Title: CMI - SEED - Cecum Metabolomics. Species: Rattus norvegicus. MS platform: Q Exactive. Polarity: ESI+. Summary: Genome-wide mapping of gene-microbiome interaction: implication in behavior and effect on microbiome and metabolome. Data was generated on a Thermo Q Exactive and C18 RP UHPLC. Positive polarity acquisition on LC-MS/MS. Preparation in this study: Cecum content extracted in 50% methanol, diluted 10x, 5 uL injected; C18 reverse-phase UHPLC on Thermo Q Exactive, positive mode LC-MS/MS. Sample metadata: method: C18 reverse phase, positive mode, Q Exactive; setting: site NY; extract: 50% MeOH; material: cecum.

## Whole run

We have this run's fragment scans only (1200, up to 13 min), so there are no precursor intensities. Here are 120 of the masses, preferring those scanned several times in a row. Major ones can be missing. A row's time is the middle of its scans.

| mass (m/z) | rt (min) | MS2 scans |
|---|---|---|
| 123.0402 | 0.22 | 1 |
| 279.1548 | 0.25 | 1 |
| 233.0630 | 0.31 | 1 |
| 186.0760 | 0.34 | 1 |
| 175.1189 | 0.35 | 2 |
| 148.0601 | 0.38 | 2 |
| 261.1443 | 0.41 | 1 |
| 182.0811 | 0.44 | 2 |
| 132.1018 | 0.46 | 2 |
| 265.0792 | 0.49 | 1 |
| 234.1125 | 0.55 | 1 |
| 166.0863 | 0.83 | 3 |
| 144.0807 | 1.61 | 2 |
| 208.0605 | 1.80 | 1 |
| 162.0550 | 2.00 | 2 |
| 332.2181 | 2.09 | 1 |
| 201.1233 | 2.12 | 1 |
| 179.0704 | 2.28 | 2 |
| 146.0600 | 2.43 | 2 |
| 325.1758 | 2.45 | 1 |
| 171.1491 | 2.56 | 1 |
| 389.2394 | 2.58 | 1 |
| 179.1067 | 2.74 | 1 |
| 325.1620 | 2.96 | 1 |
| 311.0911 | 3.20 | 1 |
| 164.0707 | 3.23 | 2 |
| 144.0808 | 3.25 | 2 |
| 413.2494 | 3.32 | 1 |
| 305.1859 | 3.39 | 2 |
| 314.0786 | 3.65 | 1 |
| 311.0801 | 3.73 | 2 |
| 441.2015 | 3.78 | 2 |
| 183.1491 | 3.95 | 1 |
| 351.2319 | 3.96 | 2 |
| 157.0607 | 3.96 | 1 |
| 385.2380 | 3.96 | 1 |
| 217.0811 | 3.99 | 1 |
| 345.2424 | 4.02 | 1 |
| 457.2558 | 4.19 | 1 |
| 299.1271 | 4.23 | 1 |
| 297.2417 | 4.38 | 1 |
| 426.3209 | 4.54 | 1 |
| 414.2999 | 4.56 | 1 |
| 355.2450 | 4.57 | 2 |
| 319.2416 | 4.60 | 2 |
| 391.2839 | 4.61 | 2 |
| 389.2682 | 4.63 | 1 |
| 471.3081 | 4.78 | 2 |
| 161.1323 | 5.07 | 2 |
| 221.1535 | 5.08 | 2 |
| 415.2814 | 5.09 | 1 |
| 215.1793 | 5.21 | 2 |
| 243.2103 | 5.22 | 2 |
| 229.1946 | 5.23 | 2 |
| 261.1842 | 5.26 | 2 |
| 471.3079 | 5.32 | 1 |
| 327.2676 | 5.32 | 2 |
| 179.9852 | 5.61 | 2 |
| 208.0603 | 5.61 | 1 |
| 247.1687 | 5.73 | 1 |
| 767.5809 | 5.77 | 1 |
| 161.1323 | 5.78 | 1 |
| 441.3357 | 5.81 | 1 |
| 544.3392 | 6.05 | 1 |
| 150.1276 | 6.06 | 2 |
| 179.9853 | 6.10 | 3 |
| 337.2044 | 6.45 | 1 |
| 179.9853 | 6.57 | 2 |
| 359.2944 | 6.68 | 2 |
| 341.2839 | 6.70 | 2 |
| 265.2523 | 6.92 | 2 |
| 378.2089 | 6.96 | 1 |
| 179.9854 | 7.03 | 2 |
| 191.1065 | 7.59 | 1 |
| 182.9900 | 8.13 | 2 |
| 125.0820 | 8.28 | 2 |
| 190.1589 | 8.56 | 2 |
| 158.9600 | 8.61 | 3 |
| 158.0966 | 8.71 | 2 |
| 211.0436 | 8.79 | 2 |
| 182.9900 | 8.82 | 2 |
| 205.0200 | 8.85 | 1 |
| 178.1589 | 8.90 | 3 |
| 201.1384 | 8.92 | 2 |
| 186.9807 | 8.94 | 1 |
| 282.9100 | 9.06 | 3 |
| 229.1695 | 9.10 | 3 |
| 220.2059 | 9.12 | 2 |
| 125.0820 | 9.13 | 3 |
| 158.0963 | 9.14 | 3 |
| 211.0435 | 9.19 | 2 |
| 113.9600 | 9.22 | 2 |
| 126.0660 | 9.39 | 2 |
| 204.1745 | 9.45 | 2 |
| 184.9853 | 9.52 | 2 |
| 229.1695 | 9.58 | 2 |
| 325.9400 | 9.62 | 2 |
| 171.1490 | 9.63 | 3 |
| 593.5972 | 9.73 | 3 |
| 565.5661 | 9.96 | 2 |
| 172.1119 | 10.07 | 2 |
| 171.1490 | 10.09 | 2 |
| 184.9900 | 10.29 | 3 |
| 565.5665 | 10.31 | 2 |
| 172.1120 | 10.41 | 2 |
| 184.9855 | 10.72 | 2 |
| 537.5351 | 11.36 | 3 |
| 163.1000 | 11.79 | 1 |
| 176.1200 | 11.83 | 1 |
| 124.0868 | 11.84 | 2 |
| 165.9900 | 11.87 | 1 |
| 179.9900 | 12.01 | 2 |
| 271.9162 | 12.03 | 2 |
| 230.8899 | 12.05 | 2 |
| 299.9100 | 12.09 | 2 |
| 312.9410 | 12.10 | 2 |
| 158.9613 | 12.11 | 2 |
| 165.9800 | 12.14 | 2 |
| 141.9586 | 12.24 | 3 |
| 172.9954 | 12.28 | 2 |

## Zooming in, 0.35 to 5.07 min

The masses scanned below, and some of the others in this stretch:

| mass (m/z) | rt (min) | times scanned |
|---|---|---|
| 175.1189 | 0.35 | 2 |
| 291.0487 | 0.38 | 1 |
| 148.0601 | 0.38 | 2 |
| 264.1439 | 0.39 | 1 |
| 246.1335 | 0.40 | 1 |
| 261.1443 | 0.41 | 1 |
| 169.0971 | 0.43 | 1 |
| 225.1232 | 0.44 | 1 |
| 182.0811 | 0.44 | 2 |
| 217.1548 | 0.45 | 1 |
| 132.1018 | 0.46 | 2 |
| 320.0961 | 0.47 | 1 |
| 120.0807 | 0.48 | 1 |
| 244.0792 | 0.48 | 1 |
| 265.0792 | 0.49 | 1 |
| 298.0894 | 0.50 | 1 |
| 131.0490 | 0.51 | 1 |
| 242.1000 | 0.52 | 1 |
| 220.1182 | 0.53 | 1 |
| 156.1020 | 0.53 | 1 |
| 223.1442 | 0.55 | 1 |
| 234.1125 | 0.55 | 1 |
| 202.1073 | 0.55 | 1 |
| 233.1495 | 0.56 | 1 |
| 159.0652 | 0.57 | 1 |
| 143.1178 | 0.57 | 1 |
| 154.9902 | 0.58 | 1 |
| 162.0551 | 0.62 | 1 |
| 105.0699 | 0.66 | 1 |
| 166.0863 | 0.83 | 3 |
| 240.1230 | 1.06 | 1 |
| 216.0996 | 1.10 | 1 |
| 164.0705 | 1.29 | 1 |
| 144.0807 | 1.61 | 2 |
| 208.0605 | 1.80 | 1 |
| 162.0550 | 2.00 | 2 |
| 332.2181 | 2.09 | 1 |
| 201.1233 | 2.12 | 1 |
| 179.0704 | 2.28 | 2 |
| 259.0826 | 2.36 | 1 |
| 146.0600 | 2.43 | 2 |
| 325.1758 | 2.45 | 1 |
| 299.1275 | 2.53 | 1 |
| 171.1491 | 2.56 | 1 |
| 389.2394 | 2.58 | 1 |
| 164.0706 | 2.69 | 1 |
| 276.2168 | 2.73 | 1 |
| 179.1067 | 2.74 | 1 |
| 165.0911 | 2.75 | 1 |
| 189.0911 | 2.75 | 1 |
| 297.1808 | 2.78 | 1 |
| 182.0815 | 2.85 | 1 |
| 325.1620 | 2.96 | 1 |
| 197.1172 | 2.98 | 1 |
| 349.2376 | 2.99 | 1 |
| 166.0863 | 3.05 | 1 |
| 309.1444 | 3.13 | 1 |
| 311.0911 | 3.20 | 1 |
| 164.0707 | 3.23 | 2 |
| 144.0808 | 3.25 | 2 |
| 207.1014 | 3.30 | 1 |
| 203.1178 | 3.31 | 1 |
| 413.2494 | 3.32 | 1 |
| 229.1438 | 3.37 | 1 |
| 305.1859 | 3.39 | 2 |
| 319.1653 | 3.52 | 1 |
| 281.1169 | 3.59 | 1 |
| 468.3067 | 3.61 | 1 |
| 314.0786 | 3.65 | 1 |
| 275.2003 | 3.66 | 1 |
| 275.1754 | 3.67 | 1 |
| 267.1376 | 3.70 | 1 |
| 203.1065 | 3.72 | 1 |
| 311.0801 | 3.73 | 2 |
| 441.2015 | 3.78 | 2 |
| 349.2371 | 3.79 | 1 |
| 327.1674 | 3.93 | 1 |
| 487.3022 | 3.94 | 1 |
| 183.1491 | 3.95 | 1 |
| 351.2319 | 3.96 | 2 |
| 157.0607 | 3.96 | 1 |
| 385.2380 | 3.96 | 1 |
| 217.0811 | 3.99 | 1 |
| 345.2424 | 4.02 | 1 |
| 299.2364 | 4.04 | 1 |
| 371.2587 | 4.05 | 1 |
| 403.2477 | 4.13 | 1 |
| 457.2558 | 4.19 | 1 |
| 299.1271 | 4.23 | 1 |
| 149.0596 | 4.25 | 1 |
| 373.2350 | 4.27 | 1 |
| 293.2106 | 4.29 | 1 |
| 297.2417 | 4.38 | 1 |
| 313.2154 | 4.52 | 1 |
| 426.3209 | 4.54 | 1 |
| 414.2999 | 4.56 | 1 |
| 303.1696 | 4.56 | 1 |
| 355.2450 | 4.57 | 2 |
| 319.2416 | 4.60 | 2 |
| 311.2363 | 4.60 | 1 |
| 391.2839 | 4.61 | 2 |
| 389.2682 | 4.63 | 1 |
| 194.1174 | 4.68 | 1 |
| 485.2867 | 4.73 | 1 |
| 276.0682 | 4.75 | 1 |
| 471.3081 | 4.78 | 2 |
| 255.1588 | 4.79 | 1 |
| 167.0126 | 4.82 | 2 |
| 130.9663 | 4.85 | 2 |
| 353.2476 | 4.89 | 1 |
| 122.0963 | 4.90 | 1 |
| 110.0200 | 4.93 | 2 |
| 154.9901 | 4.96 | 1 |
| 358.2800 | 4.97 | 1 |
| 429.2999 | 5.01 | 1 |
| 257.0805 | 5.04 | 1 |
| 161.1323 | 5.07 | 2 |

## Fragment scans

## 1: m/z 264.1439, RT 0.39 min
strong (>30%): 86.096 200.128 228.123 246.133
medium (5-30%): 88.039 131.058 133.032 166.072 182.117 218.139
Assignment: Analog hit: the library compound | CC(C)CC(NC(C=O)C(O)C(O)C(O)CO)C(=O)O | [M+H]+ | delta -30.0106 | -CH2O. Formula C11H21NO6, [M+H]+. The link is tentative.
Annotated peaks: 246.133 = C11H20NO5+ (loss of H2O); 228.123 = C11H18NO4+ (loss of 2 H2O); 218.139 = C10H20NO4+ (loss of CH2O2); 200.128 = C10H18NO3+ (loss of CH2O2 + H2O); 182.117 = C10H16NO2+; 88.039 = C3H6NO2+; 86.096 = C5H12N+

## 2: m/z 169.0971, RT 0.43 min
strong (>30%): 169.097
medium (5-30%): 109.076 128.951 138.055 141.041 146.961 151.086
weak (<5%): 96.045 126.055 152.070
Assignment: Ion formula probably C8H13N2O2+.

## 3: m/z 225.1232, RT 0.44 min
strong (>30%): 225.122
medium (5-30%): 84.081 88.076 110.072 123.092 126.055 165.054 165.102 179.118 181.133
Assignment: The ion is C11H17N2O3+. This scan alone may not settle the call. Estimated probability 0.95.
Annotated peaks: 225.122 = precursor; 181.133 = C10H17N2O+ (loss of CO2); 179.118 = C10H15N2O+ (loss of CH2O2); 165.102 = C9H13N2O+ (loss of C2H4O2); 165.054 = C9H9O3+ (loss of C2H8N2); 126.055 = C6H8NO2+ (loss of C5H9NO); 123.092 = C7H11N2+; 88.076 = C4H10NO+; 84.081 = C5H10N+

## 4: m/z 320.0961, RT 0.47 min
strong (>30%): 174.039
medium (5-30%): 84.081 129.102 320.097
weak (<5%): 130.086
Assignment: [M+Na]+ of C11H15N5O5; a weak lead is 2-O-Methylguanosine, COC1C(O)C(CO)OC1n1cnc2c(=O)[nH]c(N)nc21 or something close to it. Estimated probability 0.61.
Ranked candidates for C11H15N5O5 [M+Na]+: 2-O-Methylguanosine, COC1C(O)C(CO)OC1n1cnc2c(=O)[nH]c(N)nc21, p=0.22; CC1(O)C(O)C(CO)OC1n1cnc2c(=O)[nH]c(N)nc21, p=0.09; 3'-O-Methylguanosine, COC1C(CO)OC(n2cnc3c(=O)nc(N)[nH]c32)C1O, p=0.07; not listed, p=0.62
Annotated peaks: 320.097 = precursor; 174.039 = C5H5N5NaO+; 130.086 = C6H12NO2+; 129.102 = C6H13N2O+; 84.081 = C5H10N+

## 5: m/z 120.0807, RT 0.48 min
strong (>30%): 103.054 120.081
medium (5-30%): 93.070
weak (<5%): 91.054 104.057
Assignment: The ion is C8H10N+. Estimated probability 1.00.
Annotated peaks: 120.081 = precursor; 103.054 = C8H7+ (loss of NH3); 93.070 = C7H9+ (loss of HCN); 91.054 = C7H7+ (loss of CH3N)

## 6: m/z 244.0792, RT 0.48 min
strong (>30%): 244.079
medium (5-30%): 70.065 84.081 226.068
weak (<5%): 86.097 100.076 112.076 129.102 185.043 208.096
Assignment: Ion formula probably C8H15NNaO6+. Estimated probability 0.66.
Annotated peaks: 244.079 = precursor; 226.068 = C8H13NNaO5+ (loss of H2O); 185.043 = C8H9O5+; 112.076 = C6H10NO+; 100.076 = C5H10NO+; 86.097 = C5H12N+; 84.081 = C5H10N+; 70.065 = C4H8N+

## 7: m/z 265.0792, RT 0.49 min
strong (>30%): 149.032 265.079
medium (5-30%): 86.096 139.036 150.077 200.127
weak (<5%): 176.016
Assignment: Likely Thymidine, Cc1cn(C2CC(O)C(CO)O2)c(=O)[nH]c1=O (C10H14N2O5, [M+Na]+). Estimated probability 0.80. Likely class: Pyrimidine nucleosides.
Ranked candidates for C10H14N2O5 [M+Na]+: Thymidine, Cc1cn(C2CC(O)C(CO)O2)c(=O)[nH]c1=O, p=0.80; not listed, p=0.20
Annotated peaks: 265.079 = precursor; 149.032 = C5H6N2NaO2+; 139.036 = C5H8NaO3+; 86.096 = C5H12N+

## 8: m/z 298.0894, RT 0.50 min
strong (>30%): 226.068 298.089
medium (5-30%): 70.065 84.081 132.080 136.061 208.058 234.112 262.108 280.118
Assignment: Ion formula probably C11H17NNaO7+. Estimated probability 0.65.
Ranked candidates for C11H17NO7 [M+Na]+: CC(O)=NC1C2OCC(O2)C(O)C1OC(C)C(=O)O, p=0.30; not listed, p=0.70
Annotated peaks: 298.089 = precursor; 226.068 = C8H13NNaO5+ (loss of C3H4O2); 208.058 = C8H11NNaO4+ (loss of C3H6O3); 132.080 = C9H10N+; 84.081 = C5H10N+; 70.065 = C4H8N+

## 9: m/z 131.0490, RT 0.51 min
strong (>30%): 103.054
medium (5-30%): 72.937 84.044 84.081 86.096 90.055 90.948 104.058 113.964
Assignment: Losses from the precursor: CO to 103.054. By mass alone: 103.054 C8H7+, 84.081 C5H10N+.

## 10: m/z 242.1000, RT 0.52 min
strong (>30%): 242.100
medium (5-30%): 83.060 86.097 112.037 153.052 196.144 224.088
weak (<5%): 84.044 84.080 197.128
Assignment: Likely pantothenic acid, CC(C)(CO)C(O)C(=O)NCCC(=O)O (C9H17NO5, [M+Na]+). Estimated probability 0.88.
Ranked candidates for C9H17NO5 [M+Na]+: pantothenic acid, CC(C)(CO)C(O)C(=O)NCCC(=O)O, p=0.88; not listed, p=0.12
Annotated peaks: 242.100 = precursor; 224.088 = C9H15NNaO4+ (loss of H2O); 153.052 = C6H10NaO3+ (loss of C3H7NO2); 112.037 = C3H7NNaO2+; 86.097 = C5H12N+; 84.080 = C5H10N+; 84.044 = C4H6NO+

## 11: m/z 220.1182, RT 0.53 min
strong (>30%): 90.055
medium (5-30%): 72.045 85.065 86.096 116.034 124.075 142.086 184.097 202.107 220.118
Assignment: Appears at about the same time as scan 10, and together they fit one molecule, C9H17NO5, as [M+Na]+ there and [M+H]+ here. Putatively pantothenic acid (C9H17NO5, [M+H]+): CC(C)(CO)C(O)C(=O)NCCC(=O)O Isomers are not excluded.
Annotated peaks: 220.118 = precursor; 202.107 = C9H16NO4+ (loss of H2O); 184.097 = C9H14NO3+ (loss of 2 H2O); 142.086 = C7H12NO2+ (loss of C2H6O3); 124.075 = C7H10NO+; 116.034 = C4H6NO3+ from *C(=O)NCCC(=O)O; 90.055 = C3H8NO2+; 86.096 = C5H12N+; 85.065 = C5H9O+; 72.045 = C3H6NO+

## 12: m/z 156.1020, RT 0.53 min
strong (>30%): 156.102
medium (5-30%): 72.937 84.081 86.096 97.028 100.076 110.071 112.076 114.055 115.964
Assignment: Ion formula probably C8H14NO2+. Estimated probability 0.70.
Annotated peaks: 156.102 = precursor; 114.055 = C5H8NO2+ (loss of C3H6); 112.076 = C6H10NO+ (loss of C2H4O); 100.076 = C5H10NO+ (loss of C3H4O); 97.028 = C5H5O2+ (loss of C3H9N); 86.096 = C5H12N+ (loss of C3H2O2); 84.081 = C5H10N+ (loss of C3H4O2)

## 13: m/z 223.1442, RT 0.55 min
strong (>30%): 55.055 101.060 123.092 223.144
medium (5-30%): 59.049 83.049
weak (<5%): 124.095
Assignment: Ion formula probably C12H19N2O2+. Estimated probability 0.84.
Annotated peaks: 223.144 = precursor; 123.092 = C7H11N2+; 101.060 = C5H9O2+; 83.049 = C5H7O+; 59.049 = C3H7O+; 55.055 = C4H7+

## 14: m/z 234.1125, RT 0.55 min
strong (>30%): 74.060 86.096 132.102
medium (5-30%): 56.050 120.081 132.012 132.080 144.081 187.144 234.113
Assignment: Ion formula probably C13H16NO3+. Estimated probability 0.52.
Annotated peaks: 234.113 = precursor; 144.081 = C10H10N+ (loss of C3H6O3); 132.080 = C9H10N+; 120.081 = C8H10N+; 86.096 = C5H12N+; 74.060 = C3H8NO+; 56.050 = C3H6N+

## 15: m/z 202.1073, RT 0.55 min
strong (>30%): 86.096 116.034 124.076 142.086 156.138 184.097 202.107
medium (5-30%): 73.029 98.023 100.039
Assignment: Likely pantothenic acid, CC(C)(CO)C(O)C(=O)NCCC(=O)O (C9H17NO5, [M+H-H2O]+). Estimated probability 0.89. Likely class: Organooxygen compounds.
Ranked candidates for C9H17NO5 [M+H-H2O]+: pantothenic acid, CC(C)(CO)C(O)C(=O)NCCC(=O)O, p=0.89; not listed, p=0.11
Annotated peaks: 202.107 = precursor; 184.097 = C9H14NO3+ (loss of H2O); 142.086 = C7H12NO2+ (loss of C2H4O2); 124.076 = C7H10NO+ (loss of C2H6O3); 116.034 = C4H6NO3+ from *C(=O)NCCC(=O)O; 100.039 = C4H6NO2+; 98.023 = C4H4NO2+; 86.096 = C5H12N+; 73.029 = C3H5O2+

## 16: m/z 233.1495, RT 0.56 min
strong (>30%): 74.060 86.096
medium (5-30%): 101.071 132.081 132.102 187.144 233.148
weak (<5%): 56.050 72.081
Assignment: Likely formula C10H20N2O4 ([M+H]+, ion C10H21N2O4+). Estimated probability 0.98.
Annotated peaks: 233.148 = precursor; 187.144 = C9H19N2O2+ (loss of CH2O2); 132.102 = C6H14NO2+; 132.081 = C9H10N+; 101.071 = C4H9N2O+; 86.096 = C5H12N+; 74.060 = C3H8NO+; 72.081 = C4H10N+; 56.050 = C3H6N+

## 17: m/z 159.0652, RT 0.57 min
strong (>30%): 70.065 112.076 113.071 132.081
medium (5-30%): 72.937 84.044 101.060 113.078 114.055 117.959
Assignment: By mass alone: 114.055 C5H8NO2+, 113.071 C5H9N2O+, 101.060 C5H9O2+, 84.044 C4H6NO+.

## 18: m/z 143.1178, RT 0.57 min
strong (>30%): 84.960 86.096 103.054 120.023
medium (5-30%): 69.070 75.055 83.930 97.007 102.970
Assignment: Likely formula C7H14N2O ([M+H]+, ion C7H15N2O+). Much of the strong signal is not assigned to this ion.

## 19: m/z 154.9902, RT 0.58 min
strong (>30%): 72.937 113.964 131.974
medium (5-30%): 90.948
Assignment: Reads as inorganic or metal-containing ion. Estimated probability 0.80.

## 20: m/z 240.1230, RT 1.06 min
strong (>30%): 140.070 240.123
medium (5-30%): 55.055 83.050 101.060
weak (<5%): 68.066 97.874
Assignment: The ion is C12H18NO4+. Estimated probability 0.99.
Ranked candidates for C12H17NO4 [M+H]+: CCc1c(O)c(=O)ccn1CCCCC(=O)O (in silico), p=0.17; not listed, p=0.83
Annotated peaks: 240.123 = precursor; 140.070 = C7H10NO2+; 101.060 = C5H9O2+; 83.050 = C5H7O+; 55.055 = C4H7+

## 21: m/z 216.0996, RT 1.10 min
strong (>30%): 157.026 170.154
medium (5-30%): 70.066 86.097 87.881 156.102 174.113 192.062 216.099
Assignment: The ion is C11H15NNaO2+. This ion alone may not settle the call. Estimated probability 0.98.
Annotated peaks: 216.099 = precursor; 157.026 = C8H6NaO2+ (loss of C3H9N); 156.102 = C8H14NO2+ (loss of C3HNa); 86.097 = C5H12N+; 70.066 = C4H8N+

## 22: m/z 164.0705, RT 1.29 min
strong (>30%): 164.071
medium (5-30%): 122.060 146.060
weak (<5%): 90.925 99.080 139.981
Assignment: Likely formula C9H9NO2 ([M+H]+, ion C9H10NO2+). Estimated probability 0.91.
Ranked candidates for C9H9NO2 [M+H]+: 7-Hydroxy-3,4-dihydrocarbostyril, O=C1CCc2ccc(O)cc2N1, p=0.22; 1-(2H-furo[2,3-c]pyridin-6-yl)ethanone, CC(=O)N1C=CC2=CCOC2=C1, p=0.11; 4a,8a-dihydro-4H-isoquinoline-1,3-dione, O=C1CC2C=CC=CC2C(=O)N1, p=0.10; not listed, p=0.57
Annotated peaks: 164.071 = precursor; 146.060 = C9H8NO+ (loss of H2O); 122.060 = C7H8NO+ (loss of C2H2O)

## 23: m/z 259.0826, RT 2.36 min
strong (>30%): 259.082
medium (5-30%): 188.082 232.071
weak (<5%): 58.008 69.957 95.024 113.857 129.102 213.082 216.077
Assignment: Likely formula C12H10N4O3 ([M+H]+, ion C12H11N4O3+). Estimated probability 0.93. Likely class: Pteridines and derivatives.
Ranked candidates for C12H10N4O3 [M+H]+: 8-methoxy-7-methyl-1H-benzo[g]pteridine-2,4-dione, COc1cc2nc3[nH]c(=O)[nH]c(=O)c3nc2cc1C, p=0.09; 11-hydroxylumichrome, Cc1cc2nc3[nH]c(=O)[nH]c(=O)c3nc2cc1CO, p=0.07; not listed, p=0.84
Annotated peaks: 259.082 = precursor; 232.071 = C11H10N3O3+ (loss of HCN); 216.077 = C11H10N3O2+ (loss of HNCO); 188.082 = C10H10N3O+ (loss of C2HNO2); 95.024 = C4H3N2O+

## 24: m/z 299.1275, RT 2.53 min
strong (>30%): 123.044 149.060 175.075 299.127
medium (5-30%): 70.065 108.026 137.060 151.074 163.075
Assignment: The ion is C18H19O4+. Estimated probability 1.00.
Annotated peaks: 299.127 = precursor; 175.075 = C11H11O2+; 163.075 = C10H11O2+; 151.074 = C9H11O2+; 149.060 = C9H9O2+; 137.060 = C8H9O2+; 123.044 = C7H7O2+

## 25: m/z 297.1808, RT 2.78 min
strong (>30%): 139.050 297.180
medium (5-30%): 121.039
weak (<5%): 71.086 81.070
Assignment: C15H25N2O4+ fits the precursor's mass; [M+H]+ of C15H24N2O4. Structure not assigned.
Annotated peaks: 297.180 = precursor; 139.050 = C6H7N2O2+; 121.039 = C6H5N2O+; 81.070 = C6H9+; 71.086 = C5H11+

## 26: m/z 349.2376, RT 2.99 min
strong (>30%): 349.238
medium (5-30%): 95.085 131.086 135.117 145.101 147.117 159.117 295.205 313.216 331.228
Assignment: Level 3: related to the [M+H-H2O]+ ion of cholic acid, CC(CCC(=O)O)C1CCC2C3C(O)CC4CC(O)CCC4(C)C3CC(O)C12C, with -C3H6 (-42.0470 Da). That gives C21H33O4+. Treat the relationship as a lead only.
Annotated peaks: 349.238 = precursor; 331.228 = C21H31O3+ (loss of H2O); 313.216 = C21H29O2+ (loss of 2 H2O); 295.205 = C21H27O+ (loss of 3 H2O); 159.117 = C12H15+; 147.117 = C11H15+; 145.101 = C11H13+; 135.117 = C10H15+; 131.086 = C10H11+; 95.085 = C7H11+

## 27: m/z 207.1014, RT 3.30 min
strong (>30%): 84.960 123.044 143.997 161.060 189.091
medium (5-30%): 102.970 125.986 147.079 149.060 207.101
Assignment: Likely formula C12H14O3 ([M+H]+, ion C12H15O3+). Estimated probability 0.81.
Ranked candidates for C12H14O3 [M+H]+: CC12CCC(Cc3cc(O)c(O)cc31)O2, p=0.07; spiro[3,4-dihydrochromene-2,2'-oxolane]-6-ol, Oc1ccc2c(c1)CCC1(CCCO1)O2, p=0.05; Bruguierol C, CC12CCC(Cc3cc(O)cc(O)c31)O2, p=0.04; not listed, p=0.84
Annotated peaks: 207.101 = precursor; 189.091 = C12H13O2+ (loss of H2O); 161.060 = C10H9O2+ (loss of C2H6O); 149.060 = C9H9O2+ (loss of C3H6O); 123.044 = C7H7O2+ (loss of C5H8O)

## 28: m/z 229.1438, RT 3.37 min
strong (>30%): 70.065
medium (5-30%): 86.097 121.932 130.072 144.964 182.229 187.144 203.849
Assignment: By mass alone: 86.097 C5H12N+, 70.065 C4H8N+. Commonly read as 70.065 (proline immonium), though other structures fit. Tentative formulas, best first: C13H17N4+, score 0.08.

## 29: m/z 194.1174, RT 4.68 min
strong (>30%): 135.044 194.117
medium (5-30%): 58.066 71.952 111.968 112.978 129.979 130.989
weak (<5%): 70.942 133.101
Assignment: Likely formula C11H16NO2 ([M]+, ion C11H16NO2+). Estimated probability 0.80.
Ranked candidates for C11H16NO2 [M]+: (4-carboxyphenyl)methyl-trimethylazanium, C[N+](C)(C)Cc1ccc(C(=O)O)cc1, p=0.48; (3-carboxyphenyl)methyl-trimethylazanium, C[N+](C)(C)Cc1cccc(C(=O)O)c1, p=0.03; not listed, p=0.49
Annotated peaks: 194.117 = precursor; 135.044 = C8H7O2+ (loss of C3H9N); 133.101 = C10H13+ (loss of CH3NO2); 58.066 = C3H8N+

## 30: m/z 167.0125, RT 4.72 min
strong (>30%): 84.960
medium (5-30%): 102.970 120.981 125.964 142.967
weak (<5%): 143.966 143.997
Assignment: Reads as inorganic or metal-containing ion. Estimated probability 0.80.

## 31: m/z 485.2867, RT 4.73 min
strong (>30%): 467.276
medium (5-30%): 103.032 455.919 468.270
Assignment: Ion formula probably C27H42NaO6+. Estimated probability 0.90.
Ranked candidates for C27H42O6 [M+Na]+: shidasterone, CC1(C)CCC(C(C)(O)C2CCC3(O)C4=CC(=O)C5CC(O)C(O)CC5(C)C4CCC23C)O1, p=0.33; CC(C)(O)CCC(O)C(C)(O)C1CCC2(C)C1=CCC1C2=CC(=O)C2CC(O)C(O)CC21C, p=0.04; not listed, p=0.63
Annotated peaks: 467.276 = C27H40NaO5+ (loss of H2O)

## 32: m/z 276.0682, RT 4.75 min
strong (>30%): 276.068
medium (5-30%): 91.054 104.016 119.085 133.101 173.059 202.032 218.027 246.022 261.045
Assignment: Likely formula C14H13NO3S ([M+H]+, ion C14H14NO3S+). Estimated probability 0.71.
Annotated peaks: 276.068 = precursor; 261.045 = C13H11NO3S+•; 246.022 = C12H8NO3S+ (loss of C2H6); 218.027 = C11H8NO2S+ (loss of C3H6O); 202.032 = C11H8NOS+ (loss of C3H6O2); 173.059 = C11H9O2+; 119.085 = C9H11+; 104.016 = C3H6NOS+; 91.054 = C7H7+

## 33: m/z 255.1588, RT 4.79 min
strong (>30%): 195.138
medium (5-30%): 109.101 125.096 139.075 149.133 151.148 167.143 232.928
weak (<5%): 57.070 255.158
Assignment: Likely formula C14H22O4 ([M+H]+, ion C14H23O4+). Estimated probability 0.89.
Annotated peaks: 255.158 = precursor; 195.138 = C12H19O2+ (loss of C2H4O2); 167.143 = C11H19O+ (loss of C3H4O3); 151.148 = C11H19+; 149.133 = C11H17+; 139.075 = C8H11O2+; 125.096 = C8H13O+; 109.101 = C8H13+; 57.070 = C4H9+

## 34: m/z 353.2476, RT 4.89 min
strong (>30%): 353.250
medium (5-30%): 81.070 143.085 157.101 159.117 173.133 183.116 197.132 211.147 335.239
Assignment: By mass alone: 173.133 C13H17+, 159.117 C12H15+, 157.101 C12H13+, 143.085 C11H11+, 81.070 C6H9+.

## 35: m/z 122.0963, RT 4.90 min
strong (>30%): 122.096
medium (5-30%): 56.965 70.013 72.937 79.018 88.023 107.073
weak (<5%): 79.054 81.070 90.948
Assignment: Likely formula C8H11N ([M+H]+, ion C8H12N+).

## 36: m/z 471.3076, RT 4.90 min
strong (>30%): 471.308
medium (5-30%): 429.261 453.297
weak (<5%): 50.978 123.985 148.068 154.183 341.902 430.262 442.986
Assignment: Ion formula probably C27H44NaO5+. This scan alone may not settle the call. Estimated probability 0.76.
Annotated peaks: 471.308 = precursor; 453.297 = C27H42NaO4+ (loss of H2O); 429.261 = C24H38NaO5+ (loss of C3H6)

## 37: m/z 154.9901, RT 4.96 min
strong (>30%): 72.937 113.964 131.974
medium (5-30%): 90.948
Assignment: Reads as inorganic or metal-containing ion. Estimated probability 0.80.

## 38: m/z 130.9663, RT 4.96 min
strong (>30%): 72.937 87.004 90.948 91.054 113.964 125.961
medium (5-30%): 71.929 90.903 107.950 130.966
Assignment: Reads as inorganic or metal-containing ion. Estimated probability 0.80.

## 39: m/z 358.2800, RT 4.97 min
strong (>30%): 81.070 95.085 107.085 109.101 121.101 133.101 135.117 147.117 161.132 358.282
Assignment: By mass alone: 147.117 C11H15+, 135.117 C10H15+, 133.101 C10H13+, 121.101 C9H13+, 109.101 C8H13+, 107.085 C8H11+, 95.085 C7H11+, 81.070 C6H9+.

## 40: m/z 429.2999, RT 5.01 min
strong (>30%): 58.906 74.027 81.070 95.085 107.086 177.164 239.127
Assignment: Ion formula probably C27H41O4+. Estimated probability 0.82.
Annotated peaks: 239.127 = C13H19O4+; 177.164 = C13H21+; 107.086 = C8H11+; 95.085 = C7H11+; 81.070 = C6H9+

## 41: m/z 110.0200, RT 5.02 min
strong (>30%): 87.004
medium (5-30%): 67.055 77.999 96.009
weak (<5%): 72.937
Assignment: Reads as inorganic or metal-containing ion. This scan alone may not settle the call. Estimated probability 0.90.

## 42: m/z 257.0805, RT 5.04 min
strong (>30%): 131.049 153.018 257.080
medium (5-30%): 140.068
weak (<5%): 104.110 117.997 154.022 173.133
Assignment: Likely formula C15H12O4 ([M+H]+, ion C15H13O4+). Estimated probability 0.98.
Ranked candidates for C15H12O4 [M+H]+: O=C1CC(=C2C=CCC=C2)Oc2cc(O)cc(O)c21 (in silico), p=0.10; Pinocembrin chalcone, O=C(C=Cc1ccccc1)c1c(O)cc(O)cc1O, p=0.07; not listed, p=0.83
Annotated peaks: 257.080 = precursor; 153.018 = C7H5O4+; 131.049 = C9H7O+

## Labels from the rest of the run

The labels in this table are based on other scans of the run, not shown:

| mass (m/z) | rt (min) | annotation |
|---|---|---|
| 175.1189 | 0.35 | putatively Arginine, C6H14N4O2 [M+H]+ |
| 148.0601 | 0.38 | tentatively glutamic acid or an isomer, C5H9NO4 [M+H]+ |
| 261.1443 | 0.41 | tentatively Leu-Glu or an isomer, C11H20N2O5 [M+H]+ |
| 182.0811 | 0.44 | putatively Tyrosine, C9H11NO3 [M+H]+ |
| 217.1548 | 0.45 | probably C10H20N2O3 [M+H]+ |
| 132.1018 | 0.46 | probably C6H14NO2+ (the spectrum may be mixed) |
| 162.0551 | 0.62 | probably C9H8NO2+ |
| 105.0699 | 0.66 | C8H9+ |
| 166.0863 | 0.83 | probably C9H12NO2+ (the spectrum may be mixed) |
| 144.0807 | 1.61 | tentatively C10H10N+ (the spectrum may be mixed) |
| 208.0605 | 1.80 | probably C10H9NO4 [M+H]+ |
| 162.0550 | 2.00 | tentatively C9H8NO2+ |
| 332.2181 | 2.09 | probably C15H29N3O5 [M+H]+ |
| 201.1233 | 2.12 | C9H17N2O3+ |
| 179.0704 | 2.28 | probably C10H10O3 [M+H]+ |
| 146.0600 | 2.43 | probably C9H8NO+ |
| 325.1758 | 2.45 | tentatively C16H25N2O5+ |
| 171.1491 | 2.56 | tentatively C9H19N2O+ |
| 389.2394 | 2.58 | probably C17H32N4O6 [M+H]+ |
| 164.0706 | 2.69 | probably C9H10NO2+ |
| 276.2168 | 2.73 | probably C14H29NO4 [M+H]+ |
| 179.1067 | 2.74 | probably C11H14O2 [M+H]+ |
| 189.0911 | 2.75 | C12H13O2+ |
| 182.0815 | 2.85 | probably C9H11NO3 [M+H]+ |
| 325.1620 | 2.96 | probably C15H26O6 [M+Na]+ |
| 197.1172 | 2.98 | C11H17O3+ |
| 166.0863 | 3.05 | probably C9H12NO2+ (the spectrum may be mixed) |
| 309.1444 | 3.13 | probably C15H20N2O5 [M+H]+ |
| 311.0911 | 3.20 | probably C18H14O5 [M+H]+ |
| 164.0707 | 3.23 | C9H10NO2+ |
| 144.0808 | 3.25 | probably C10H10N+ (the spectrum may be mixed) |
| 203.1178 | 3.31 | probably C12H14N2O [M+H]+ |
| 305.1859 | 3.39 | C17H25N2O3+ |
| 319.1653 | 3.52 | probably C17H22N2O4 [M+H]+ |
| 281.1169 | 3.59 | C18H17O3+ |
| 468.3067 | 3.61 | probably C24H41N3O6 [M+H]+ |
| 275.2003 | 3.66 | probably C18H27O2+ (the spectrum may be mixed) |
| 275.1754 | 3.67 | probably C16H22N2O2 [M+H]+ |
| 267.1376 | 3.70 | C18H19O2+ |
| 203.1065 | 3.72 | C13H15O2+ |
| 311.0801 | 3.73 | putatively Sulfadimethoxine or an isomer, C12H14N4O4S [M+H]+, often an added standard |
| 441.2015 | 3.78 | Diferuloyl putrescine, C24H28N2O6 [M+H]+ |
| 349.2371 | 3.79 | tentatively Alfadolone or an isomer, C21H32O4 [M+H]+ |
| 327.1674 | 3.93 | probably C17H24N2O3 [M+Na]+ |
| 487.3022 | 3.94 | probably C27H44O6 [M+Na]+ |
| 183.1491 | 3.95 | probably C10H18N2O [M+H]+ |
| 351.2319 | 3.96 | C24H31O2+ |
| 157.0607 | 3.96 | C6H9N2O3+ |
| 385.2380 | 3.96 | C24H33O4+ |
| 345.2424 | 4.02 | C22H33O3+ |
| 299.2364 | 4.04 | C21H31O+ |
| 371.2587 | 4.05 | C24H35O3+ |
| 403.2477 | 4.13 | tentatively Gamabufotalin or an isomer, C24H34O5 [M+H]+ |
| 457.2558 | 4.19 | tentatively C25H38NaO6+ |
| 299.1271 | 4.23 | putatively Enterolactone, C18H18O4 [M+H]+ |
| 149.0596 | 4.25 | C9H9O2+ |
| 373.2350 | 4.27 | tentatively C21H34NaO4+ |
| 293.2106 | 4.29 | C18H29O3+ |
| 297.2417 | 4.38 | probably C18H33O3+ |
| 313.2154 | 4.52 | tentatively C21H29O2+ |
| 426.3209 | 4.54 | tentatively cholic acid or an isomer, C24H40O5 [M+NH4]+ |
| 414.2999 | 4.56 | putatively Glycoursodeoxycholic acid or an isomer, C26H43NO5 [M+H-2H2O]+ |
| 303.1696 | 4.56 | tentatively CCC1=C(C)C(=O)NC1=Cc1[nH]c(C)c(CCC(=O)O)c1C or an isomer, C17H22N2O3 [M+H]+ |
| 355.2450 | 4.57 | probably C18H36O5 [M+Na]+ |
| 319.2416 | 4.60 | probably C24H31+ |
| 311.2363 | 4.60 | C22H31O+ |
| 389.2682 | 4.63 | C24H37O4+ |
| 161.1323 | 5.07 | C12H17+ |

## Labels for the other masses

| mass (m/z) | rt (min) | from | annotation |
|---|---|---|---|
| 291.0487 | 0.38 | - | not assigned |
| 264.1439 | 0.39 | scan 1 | probably C11H21NO6 [M+H]+ |
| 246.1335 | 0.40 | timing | probably [M+H-H2O]+ of the molecule that gives 264.1439 (C11H21NO6) |
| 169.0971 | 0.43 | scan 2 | tentatively C8H13N2O2+ |
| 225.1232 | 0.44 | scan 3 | probably C11H17N2O3+ |
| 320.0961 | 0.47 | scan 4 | tentatively 2-O-Methylguanosine or an isomer, C11H15N5O5 [M+Na]+ |
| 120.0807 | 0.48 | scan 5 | C8H10N+ |
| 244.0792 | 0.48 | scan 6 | tentatively C8H15NNaO6+ |
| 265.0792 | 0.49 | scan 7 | likely Thymidine, C10H14N2O5 [M+Na]+ |
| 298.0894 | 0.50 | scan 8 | tentatively C11H17NNaO7+ |
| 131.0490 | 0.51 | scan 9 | not assigned |
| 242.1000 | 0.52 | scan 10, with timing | probably [M+Na]+ of the molecule that gives 220.1182 (putatively pantothenic acid) |
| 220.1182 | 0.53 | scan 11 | putatively pantothenic acid, C9H17NO5 [M+H]+ |
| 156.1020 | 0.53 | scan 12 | tentatively C8H14NO2+ |
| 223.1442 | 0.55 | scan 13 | tentatively C12H19N2O2+ |
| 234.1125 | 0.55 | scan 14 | tentatively C13H16NO3+ |
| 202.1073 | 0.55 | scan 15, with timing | probably [M+H-H2O]+ of the molecule that gives 220.1182 (putatively pantothenic acid) |
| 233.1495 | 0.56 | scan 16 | probably C10H20N2O4 [M+H]+ |
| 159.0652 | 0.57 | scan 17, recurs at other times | not assigned (perhaps background, or a peak's tail) |
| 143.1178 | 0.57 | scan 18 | probably C7H14N2O [M+H]+ (the spectrum may be mixed) |
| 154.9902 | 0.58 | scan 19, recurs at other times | probably an inorganic or metal-containing ion (perhaps background, or a peak's tail) |
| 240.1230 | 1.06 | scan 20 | C12H18NO4+ |
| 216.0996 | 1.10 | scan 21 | probably C11H15NNaO2+ |
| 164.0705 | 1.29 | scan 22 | probably C9H9NO2 [M+H]+ |
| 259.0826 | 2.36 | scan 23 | probably C12H10N4O3 [M+H]+ |
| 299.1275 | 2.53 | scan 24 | C18H19O4+ |
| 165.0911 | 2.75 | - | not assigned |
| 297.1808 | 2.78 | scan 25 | probably C15H24N2O4 [M+H]+ |
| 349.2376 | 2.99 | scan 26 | C21H33O4+ |
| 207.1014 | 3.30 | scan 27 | probably C12H14O3 [M+H]+ |
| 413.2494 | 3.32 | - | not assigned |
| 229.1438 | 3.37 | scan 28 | not assigned |
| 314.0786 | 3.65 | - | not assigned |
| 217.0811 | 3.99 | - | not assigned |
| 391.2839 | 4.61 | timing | probably [M+H-H2O]+ of the molecule that gives 426.3209 (tentatively cholic acid or an isomer) |
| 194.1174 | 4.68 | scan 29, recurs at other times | probably C11H16NO2 [M]+ (perhaps background, or a peak's tail) |
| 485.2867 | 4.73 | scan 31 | tentatively C27H42NaO6+ |
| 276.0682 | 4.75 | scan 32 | probably C14H13NO3S [M+H]+ |
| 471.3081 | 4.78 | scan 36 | tentatively C27H44NaO5+ |
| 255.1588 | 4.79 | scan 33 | probably C14H22O4 [M+H]+ |
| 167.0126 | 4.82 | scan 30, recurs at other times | probably an inorganic or metal-containing ion (perhaps background, or a peak's tail) |
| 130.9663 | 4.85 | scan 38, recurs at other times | probably an inorganic or metal-containing ion (perhaps background, or a peak's tail) |
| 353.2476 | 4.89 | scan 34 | not assigned |
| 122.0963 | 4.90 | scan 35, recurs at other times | probably C8H11N [M+H]+ (perhaps background, or a peak's tail) |
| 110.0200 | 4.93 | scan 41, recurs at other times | probably an inorganic or metal-containing ion (perhaps background, or a peak's tail) |
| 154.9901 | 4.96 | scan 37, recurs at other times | probably an inorganic or metal-containing ion (perhaps background, or a peak's tail) |
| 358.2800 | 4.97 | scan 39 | not assigned |
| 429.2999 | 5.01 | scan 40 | tentatively C27H41O4+ |
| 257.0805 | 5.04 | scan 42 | probably C15H12O4 [M+H]+ |

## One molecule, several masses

- At 0.39 min, 2 masses probably come from one molecule, C11H21NO6: 264.1439 [M+H]+ and 246.1335 [M+H-H2O]+.
- At 0.53 min, 3 masses probably come from one molecule, putatively pantothenic acid (C9H17NO5): 220.1182 [M+H]+, 242.1000 [M+Na]+ and 202.1073 [M+H-H2O]+.
- At 4.54 min, 2 masses probably come from one molecule, tentatively cholic acid or an isomer (C24H40O5): 426.3209 [M+NH4]+ and 391.2839 [M+H-H2O]+.